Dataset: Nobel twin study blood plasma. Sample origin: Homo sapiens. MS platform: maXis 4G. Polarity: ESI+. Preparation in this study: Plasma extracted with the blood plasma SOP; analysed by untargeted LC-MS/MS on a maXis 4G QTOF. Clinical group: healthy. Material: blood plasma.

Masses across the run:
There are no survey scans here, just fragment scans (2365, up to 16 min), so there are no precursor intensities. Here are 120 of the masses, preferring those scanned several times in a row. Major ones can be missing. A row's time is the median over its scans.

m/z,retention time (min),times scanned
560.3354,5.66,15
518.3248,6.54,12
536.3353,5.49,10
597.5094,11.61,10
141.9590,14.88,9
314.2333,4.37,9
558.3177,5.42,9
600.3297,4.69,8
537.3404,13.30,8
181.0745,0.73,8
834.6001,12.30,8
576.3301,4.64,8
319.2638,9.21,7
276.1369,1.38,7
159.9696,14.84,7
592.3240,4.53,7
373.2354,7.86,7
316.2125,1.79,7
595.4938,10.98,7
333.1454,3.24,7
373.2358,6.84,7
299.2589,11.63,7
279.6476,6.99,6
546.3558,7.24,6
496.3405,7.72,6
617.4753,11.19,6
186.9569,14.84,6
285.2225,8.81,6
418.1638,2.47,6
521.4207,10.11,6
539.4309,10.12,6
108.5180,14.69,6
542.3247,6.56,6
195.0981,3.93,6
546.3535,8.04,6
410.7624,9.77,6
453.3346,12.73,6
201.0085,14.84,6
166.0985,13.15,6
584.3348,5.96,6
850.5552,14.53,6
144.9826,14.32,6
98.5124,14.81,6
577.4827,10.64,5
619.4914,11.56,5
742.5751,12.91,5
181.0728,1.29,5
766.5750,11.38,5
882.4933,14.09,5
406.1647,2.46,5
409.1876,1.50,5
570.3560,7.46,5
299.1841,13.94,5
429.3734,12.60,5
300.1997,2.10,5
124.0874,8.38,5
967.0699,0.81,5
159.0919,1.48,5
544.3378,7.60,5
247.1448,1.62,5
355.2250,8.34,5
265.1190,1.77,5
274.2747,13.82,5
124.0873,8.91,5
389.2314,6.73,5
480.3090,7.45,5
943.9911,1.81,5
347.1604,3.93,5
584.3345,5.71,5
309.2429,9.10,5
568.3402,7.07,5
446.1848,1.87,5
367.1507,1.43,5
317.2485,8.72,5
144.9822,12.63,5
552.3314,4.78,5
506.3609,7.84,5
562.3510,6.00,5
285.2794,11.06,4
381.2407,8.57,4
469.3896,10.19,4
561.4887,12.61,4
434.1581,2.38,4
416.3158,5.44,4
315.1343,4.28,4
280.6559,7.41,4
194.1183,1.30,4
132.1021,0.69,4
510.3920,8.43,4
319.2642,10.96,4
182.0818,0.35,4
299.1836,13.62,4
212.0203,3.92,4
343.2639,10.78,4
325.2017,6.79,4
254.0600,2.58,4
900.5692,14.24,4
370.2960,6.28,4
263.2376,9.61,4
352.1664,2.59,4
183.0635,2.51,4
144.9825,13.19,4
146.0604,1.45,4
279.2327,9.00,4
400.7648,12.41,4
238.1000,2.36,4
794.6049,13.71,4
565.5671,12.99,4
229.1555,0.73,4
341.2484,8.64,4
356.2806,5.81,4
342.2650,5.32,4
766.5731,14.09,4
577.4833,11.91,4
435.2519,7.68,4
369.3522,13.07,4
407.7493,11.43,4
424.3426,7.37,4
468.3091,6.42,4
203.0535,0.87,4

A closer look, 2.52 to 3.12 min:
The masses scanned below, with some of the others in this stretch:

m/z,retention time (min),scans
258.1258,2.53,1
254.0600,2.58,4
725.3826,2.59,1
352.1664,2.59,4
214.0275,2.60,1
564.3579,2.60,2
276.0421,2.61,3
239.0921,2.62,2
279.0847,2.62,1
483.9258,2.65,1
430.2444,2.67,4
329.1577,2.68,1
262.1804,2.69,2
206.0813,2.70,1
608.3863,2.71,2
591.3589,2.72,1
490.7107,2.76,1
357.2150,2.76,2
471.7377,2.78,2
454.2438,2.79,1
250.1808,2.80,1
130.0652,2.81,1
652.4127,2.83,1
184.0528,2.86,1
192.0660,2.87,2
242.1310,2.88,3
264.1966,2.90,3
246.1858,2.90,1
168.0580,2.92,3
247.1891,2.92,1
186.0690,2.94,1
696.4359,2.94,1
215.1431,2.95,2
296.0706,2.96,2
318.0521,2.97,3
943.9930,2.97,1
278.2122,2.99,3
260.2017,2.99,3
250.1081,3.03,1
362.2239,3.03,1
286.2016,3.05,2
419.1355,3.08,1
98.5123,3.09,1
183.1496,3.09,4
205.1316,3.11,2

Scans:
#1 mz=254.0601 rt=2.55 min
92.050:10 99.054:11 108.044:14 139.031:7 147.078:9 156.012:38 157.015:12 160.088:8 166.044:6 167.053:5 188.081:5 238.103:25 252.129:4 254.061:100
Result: Likely formula C10H11N3O3S ([M+H]+, ion C10H12N3O3S+). Likely class: Benzene and substituted derivatives.
Peak assignments: m/z 254.061 C10H12N3O3S+ (precursor) | m/z 188.081 C10H10N3O+ (H2O2S lost) | m/z 167.053 C9H11OS+ (CHN3O2 lost) | m/z 166.044 C7H8N3S+ (C3H4O3 lost) | m/z 160.088 C9H10N3+ (CH2O3S lost) | m/z 156.012 C6H6NO2S+ (C4H6N2O lost) | m/z 108.044 C6H6NO+ | m/z 92.050 C6H6N+

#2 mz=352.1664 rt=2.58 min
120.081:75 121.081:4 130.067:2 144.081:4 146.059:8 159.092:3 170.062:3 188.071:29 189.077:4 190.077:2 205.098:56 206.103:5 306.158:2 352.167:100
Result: Putatively H-phe-trp-oh (C20H21N3O3, [M+H]+): NC(Cc1ccccc1)C(=O)NC(Cc1c[nH]c2ccccc12)C(=O)O.
Peak assignments: m/z 352.167 C20H22N3O3+ (precursor) | m/z 205.098 C11H13N2O2+ (piece *NC(Cc1c[nH]c2ccccc12)C(=O)O) | m/z 188.071 C11H10NO2+ (piece *C(Cc1c[nH]c2ccccc12)C(=O)O) | m/z 159.092 C10H11N2+ tryptophan immonium | m/z 120.081 C8H10N+ phenylalanine immonium

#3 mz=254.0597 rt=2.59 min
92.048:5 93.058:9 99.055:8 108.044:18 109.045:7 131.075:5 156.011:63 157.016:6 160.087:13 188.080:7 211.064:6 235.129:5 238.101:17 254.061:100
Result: Likely formula C10H11N3O3S ([M+H]+, ion C10H12N3O3S+).

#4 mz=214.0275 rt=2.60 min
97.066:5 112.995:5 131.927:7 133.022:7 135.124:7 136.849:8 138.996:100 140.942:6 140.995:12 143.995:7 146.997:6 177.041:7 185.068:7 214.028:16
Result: Neutral losses: C2H5NO2 to 138.996. Fragments with one fitting formula: 97.066 C6H9O+. No confident formula. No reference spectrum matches.

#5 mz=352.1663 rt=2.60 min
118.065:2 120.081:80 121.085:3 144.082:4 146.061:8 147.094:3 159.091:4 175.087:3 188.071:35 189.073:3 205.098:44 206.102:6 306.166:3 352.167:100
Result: [M+H]+, C20H21N3O3, NC(Cc1ccccc1)C(=O)NC(Cc1c[nH]c2ccccc12)C(=O)O, H-phe-trp-oh [level 2].
Peak assignments: m/z 352.167 C20H22N3O3+ (precursor) | m/z 205.098 C11H13N2O2+ (piece *NC(Cc1c[nH]c2ccccc12)C(=O)O) | m/z 188.071 C11H10NO2+ (piece *C(Cc1c[nH]c2ccccc12)C(=O)O) | m/z 175.087 C10H11N2O+ | m/z 159.091 C10H11N2+ tryptophan immonium | m/z 146.061 C9H8NO+ | m/z 120.081 C8H10N+ phenylalanine immonium

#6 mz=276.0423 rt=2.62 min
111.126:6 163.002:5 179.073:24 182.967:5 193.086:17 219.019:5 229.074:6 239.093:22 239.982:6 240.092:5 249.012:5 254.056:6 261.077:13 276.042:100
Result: Comes out with scan 1, and together they fit one molecule, C10H11N3O3S, as [M+H]+ there and [M+Na]+ here. That would make the ion C10H11N3NaO3S+.

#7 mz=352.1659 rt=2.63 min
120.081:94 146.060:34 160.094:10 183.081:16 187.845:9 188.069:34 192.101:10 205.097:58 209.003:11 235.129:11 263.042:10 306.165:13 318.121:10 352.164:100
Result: [M+H]+ of C20H21N3O3; probably H-phe-trp-oh, NC(Cc1ccccc1)C(=O)NC(Cc1c[nH]c2ccccc12)C(=O)O or a near isomer. Likely class: Carboxylic acids and derivatives.
Structure candidates for C20H21N3O3 [M+H]+, most likely first: H-phe-trp-oh, NC(Cc1ccccc1)C(=O)NC(Cc1c[nH]c2ccccc12)C(=O)O, p=0.45 | other, p=0.55
Peak assignments: m/z 352.164 C20H22N3O3+ (precursor) | m/z 205.097 C11H13N2O2+ | m/z 183.081 C13H11O+ | m/z 146.060 C9H8NO+ | m/z 120.081 C8H10N+

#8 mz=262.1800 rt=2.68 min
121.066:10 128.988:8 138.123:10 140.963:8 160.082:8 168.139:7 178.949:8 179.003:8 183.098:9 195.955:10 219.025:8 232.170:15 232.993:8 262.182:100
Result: Tentative composition C16H24NO2+.

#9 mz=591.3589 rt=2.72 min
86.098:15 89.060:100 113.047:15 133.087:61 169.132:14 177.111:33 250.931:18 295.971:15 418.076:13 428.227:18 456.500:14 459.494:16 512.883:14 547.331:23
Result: Fragments with one fitting formula: 89.060 C4H9O2+. Often a marker: 89.060 (polyethylene glycol unit); isomers are possible. No confident formula. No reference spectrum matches.

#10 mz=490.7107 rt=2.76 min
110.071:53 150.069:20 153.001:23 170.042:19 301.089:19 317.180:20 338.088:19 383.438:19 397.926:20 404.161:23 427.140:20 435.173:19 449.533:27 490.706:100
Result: Fragments with one fitting formula: 110.071 C5H8N3+. Often a marker: 110.071 (histidine immonium); isomers are possible. No confident formula. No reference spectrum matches.

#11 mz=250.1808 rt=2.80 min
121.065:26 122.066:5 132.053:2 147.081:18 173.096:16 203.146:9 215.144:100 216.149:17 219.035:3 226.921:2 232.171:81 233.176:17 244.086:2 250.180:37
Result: Likely N,N-Didesmethylvenlafaxine, COc1ccc(C(CN)C2(O)CCCCC2)cc1 (C15H23NO2, [M+H]+). Likely class: Phenol ethers.
Structure candidates for C15H23NO2 [M+H]+, most likely first: N,N-Didesmethylvenlafaxine, COc1ccc(C(CN)C2(O)CCCCC2)cc1, p=0.84 | other, p=0.16
Peak assignments: m/z 250.180 C15H24NO2+ (precursor) | m/z 232.171 C15H22NO+ (H2O lost) | m/z 215.144 C15H19O+ (H2O + NH3 lost) | m/z 173.096 C12H13O+ | m/z 147.081 C10H11O+ | m/z 121.065 C8H9O+

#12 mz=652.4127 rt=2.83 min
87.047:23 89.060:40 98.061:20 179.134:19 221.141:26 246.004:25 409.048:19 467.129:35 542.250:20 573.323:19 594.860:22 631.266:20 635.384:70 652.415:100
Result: Tentative composition C28H62NO15+. Some main peaks are unassigned, so the spectrum may be mixed.

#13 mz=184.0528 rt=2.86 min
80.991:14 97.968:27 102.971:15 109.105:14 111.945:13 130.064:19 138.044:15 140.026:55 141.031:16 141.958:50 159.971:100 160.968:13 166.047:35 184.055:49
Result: Tentative composition C9H11ClNO+. Possibly formed in the source. Some main peaks are unassigned, so the spectrum may be mixed.

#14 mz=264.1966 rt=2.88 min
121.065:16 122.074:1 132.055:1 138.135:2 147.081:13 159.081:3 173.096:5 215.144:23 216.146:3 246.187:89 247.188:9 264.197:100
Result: [M+H]+, C16H25NO2, CNCC(c1ccc(OC)cc1)C1(O)CCCCC1, N-Desmethylvenlafaxine [level 2].
Peak assignments: m/z 264.197 C16H26NO2+ (precursor) | m/z 246.187 C16H24NO+ (H2O lost) | m/z 215.144 C15H19O+ | m/z 147.081 C10H11O+ | m/z 121.065 C8H9O+

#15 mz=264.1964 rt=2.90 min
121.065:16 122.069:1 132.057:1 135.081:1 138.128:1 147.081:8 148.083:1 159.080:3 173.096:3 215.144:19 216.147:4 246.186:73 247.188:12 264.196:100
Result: [M+H]+ of N-Desmethylvenlafaxine (C16H25NO2); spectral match. CNCC(c1ccc(OC)cc1)C1(O)CCCCC1. Class: Benzenoids / Phenol ethers.
Peak assignments: m/z 264.196 C16H26NO2+ (precursor) | m/z 246.186 C16H24NO+ (H2O lost) | m/z 215.144 C15H19O+ | m/z 147.081 C10H11O+ | m/z 138.128 C9H16N+ | m/z 121.065 C8H9O+

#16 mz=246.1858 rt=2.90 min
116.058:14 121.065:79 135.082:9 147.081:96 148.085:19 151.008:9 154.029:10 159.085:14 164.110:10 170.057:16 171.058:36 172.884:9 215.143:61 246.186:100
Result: Appears at about the same time as scan 14, and together they fit one molecule, C16H25NO2, as [M+H]+ there and [M+H-H2O]+ here. The ion is then C16H24NO+.
Peak assignments: m/z 246.186 C16H24NO+ (precursor) | m/z 215.143 C15H19O+ (CH5N lost) | m/z 147.081 C10H11O+ (C6H13N lost) | m/z 121.065 C8H9O+

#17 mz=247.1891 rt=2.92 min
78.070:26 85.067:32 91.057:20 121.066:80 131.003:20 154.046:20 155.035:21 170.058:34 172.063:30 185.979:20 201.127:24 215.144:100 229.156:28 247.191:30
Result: Tentative composition C16H24NO+. What was isolated is the M+1 isotope of that ion.

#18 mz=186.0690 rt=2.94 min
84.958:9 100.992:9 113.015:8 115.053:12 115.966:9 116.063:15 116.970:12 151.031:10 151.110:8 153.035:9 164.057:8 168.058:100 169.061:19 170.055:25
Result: Likely formula C9H12ClNO ([M+H]+, ion C9H13ClNO+). Likely class: Benzene and substituted derivatives. This scan alone may not settle the call.
Peak assignments: m/z 168.058 C9H11ClN+ (H2O lost) | m/z 151.031 C9H8Cl+ (H2O + NH3 lost) | m/z 116.063 C9H8+• | m/z 113.015 C6H6Cl+ (C3H7NO lost)

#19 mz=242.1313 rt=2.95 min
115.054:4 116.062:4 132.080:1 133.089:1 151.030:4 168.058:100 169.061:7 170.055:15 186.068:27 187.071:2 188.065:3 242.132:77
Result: Best structure, with high confidence: threo-Dihydrobupropion, CC(NC(C)(C)C)C(O)c1cccc(Cl)c1 (C13H20ClNO, [M+H]+).
Structure candidates for C13H20ClNO [M+H]+, most likely first: threo-Dihydrobupropion, CC(NC(C)(C)C)C(O)c1cccc(Cl)c1, p=0.96 | other, p=0.04
Peak assignments: m/z 242.132 C13H21ClNO+ (precursor) | m/z 186.068 C9H13ClNO+ (piece *NC(C)C(O)c1cccc(Cl)c1) | m/z 168.058 C9H11ClN+ (C4H10O lost) | m/z 115.054 C9H7+

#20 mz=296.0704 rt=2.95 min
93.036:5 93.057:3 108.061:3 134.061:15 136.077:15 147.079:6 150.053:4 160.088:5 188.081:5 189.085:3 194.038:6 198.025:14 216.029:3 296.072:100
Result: Composition C12H14N3O4S+; not identified further. Likely class: Benzene and substituted derivatives.
Peak assignments: m/z 296.072 C12H14N3O4S+ (precursor) | m/z 216.029 C11H6NO4+ | m/z 198.025 C11H6N2S+• | m/z 194.038 C8H8N3OS+ | m/z 188.081 C10H10N3O+ | m/z 160.088 C11H12O+• | m/z 147.079 C8H9N3+• | m/z 134.061 C8H8NO+ | m/z 93.057 C6H7N+•

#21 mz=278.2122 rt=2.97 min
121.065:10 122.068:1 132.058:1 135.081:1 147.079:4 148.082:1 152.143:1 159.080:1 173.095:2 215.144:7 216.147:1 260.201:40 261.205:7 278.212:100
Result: Level 2: Venlafaxine | C17H27NO2 | [M+H]+ | COc1ccc(C(CN(C)C)C2(O)CCCCC2)cc1. Compound class: Benzenoids / Phenol ethers.
Peak assignments: m/z 278.212 C17H28NO2+ (precursor) | m/z 260.201 C17H26NO+ (H2O lost) | m/z 215.144 C15H19O+ | m/z 152.143 C10H18N+ | m/z 135.081 C9H11O+ | m/z 121.065 C8H9O+

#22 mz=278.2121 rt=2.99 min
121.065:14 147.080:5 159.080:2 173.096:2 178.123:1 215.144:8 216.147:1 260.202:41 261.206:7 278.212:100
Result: [M+H]+, C17H27NO2, COc1ccc(C(CN(C)C)C2(O)CCCCC2)cc1, Venlafaxine [level 2]. (Phenol ethers).
Peak assignments: m/z 278.212 C17H28NO2+ (precursor) | m/z 260.202 C17H26NO+ (H2O lost) | m/z 215.144 C15H19O+ | m/z 178.123 C11H16NO+ (piece *C(CN(C)C)c1ccc(OC)cc1) | m/z 147.080 C10H11O+ | m/z 121.065 C8H9O+

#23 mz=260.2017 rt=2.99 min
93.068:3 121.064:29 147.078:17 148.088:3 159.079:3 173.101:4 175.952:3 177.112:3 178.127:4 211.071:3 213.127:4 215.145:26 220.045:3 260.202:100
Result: Comes out with scan 21, and together they fit one molecule, C17H27NO2, as [M+H]+ there and [M+H-H2O]+ here. So this ion is probably C17H26NO+.

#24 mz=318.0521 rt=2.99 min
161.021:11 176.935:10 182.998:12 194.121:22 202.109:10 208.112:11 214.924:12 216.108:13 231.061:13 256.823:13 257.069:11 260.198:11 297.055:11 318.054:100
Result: Composition C12H13N3NaO4S+; not identified further. Another ion of the same compound would help confirm this.

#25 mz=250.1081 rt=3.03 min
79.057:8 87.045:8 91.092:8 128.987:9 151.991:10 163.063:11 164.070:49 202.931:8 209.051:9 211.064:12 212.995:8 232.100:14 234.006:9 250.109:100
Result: Tentative formulas, best first: C13H16NO4+, score 0.77. Top candidate: [M+H]+ of C13H15NO4. Under C13H16NO4+: fragment formulas: 164.070 C9H10NO2+, 87.045 C4H7O2+. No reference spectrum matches.

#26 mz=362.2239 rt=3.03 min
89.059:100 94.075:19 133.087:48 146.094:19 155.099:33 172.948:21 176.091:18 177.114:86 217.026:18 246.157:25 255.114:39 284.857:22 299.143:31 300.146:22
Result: Fragments with one fitting formula: 133.087 C6H13O3+, 89.059 C4H9O2+. Often a marker: 133.087 (polyethylene glycol unit), 89.059 (polyethylene glycol unit); isomers are possible. No confident formula. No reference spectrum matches.

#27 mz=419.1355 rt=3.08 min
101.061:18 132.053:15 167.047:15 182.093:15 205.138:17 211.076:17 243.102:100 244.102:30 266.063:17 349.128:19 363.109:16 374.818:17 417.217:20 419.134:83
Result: Neutral losses: C6H8O6 to 243.102. Fragments with one fitting formula: 101.061 C5H9O2+. No confident formula. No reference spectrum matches.

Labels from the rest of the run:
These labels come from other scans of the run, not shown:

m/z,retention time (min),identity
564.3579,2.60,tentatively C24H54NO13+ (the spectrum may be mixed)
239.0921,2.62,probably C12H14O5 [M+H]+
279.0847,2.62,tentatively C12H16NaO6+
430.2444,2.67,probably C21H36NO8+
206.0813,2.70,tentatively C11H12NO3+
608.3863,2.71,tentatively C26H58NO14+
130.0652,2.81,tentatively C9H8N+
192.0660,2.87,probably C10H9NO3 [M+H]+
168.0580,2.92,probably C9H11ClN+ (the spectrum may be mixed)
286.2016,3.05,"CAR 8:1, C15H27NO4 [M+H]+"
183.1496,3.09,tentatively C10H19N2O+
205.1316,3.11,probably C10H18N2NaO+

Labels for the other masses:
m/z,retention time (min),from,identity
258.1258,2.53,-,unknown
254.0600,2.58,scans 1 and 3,probably C10H11N3O3S [M+H]+
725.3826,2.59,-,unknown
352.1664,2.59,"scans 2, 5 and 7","putatively H-phe-trp-oh, C20H21N3O3 [M+H]+"
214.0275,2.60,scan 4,unknown
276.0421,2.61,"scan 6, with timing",probably [M+Na]+ of the molecule that gives 254.0600 (C10H11N3O3S)
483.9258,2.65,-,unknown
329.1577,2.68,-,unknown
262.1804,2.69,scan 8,tentatively C16H24NO2+
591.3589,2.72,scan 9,unknown
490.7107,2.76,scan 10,unknown
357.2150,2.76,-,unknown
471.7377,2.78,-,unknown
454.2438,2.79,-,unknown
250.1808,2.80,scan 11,"likely N,N-Didesmethylvenlafaxine, C15H23NO2 [M+H]+"
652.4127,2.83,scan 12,tentatively C28H62NO15+ (the spectrum may be mixed)
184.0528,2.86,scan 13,tentatively C9H11ClNO+ (the spectrum may be mixed)
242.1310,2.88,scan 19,"threo-Dihydrobupropion, C13H20ClNO [M+H]+"
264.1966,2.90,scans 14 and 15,"putatively N-Desmethylvenlafaxine, C16H25NO2 [M+H]+"
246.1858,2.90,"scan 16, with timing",probably [M+H-H2O]+ of the molecule that gives 264.1966 (putatively N-Desmethylvenlafaxine)
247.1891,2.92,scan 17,perhaps an isotope peak of C16H24NO+
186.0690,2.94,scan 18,probably C9H12ClNO [M+H]+
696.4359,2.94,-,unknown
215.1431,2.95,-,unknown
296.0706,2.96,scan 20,C12H14N3O4S+
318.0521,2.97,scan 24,probably C12H13N3NaO4S+
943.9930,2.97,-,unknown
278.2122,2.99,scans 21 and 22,"putatively Venlafaxine, C17H27NO2 [M+H]+"
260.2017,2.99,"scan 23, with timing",probably [M+H-H2O]+ of the molecule that gives 278.2122 (putatively Venlafaxine)
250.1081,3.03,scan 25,unknown
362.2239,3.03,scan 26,unknown
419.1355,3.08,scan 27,unknown
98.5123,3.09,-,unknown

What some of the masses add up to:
- At 2.58 min, 2 masses probably come from one molecule, C10H11N3O3S: 254.0600 [M+H]+ and 276.0421 [M+Na]+.
- At 2.90 min, 2 masses probably come from one molecule, putatively N-Desmethylvenlafaxine (C16H25NO2): 264.1966 [M+H]+ and 246.1858 [M+H-H2O]+.
- At 2.99 min, 2 masses probably come from one molecule, putatively Venlafaxine (C17H27NO2): 278.2122 [M+H]+ and 260.2017 [M+H-H2O]+.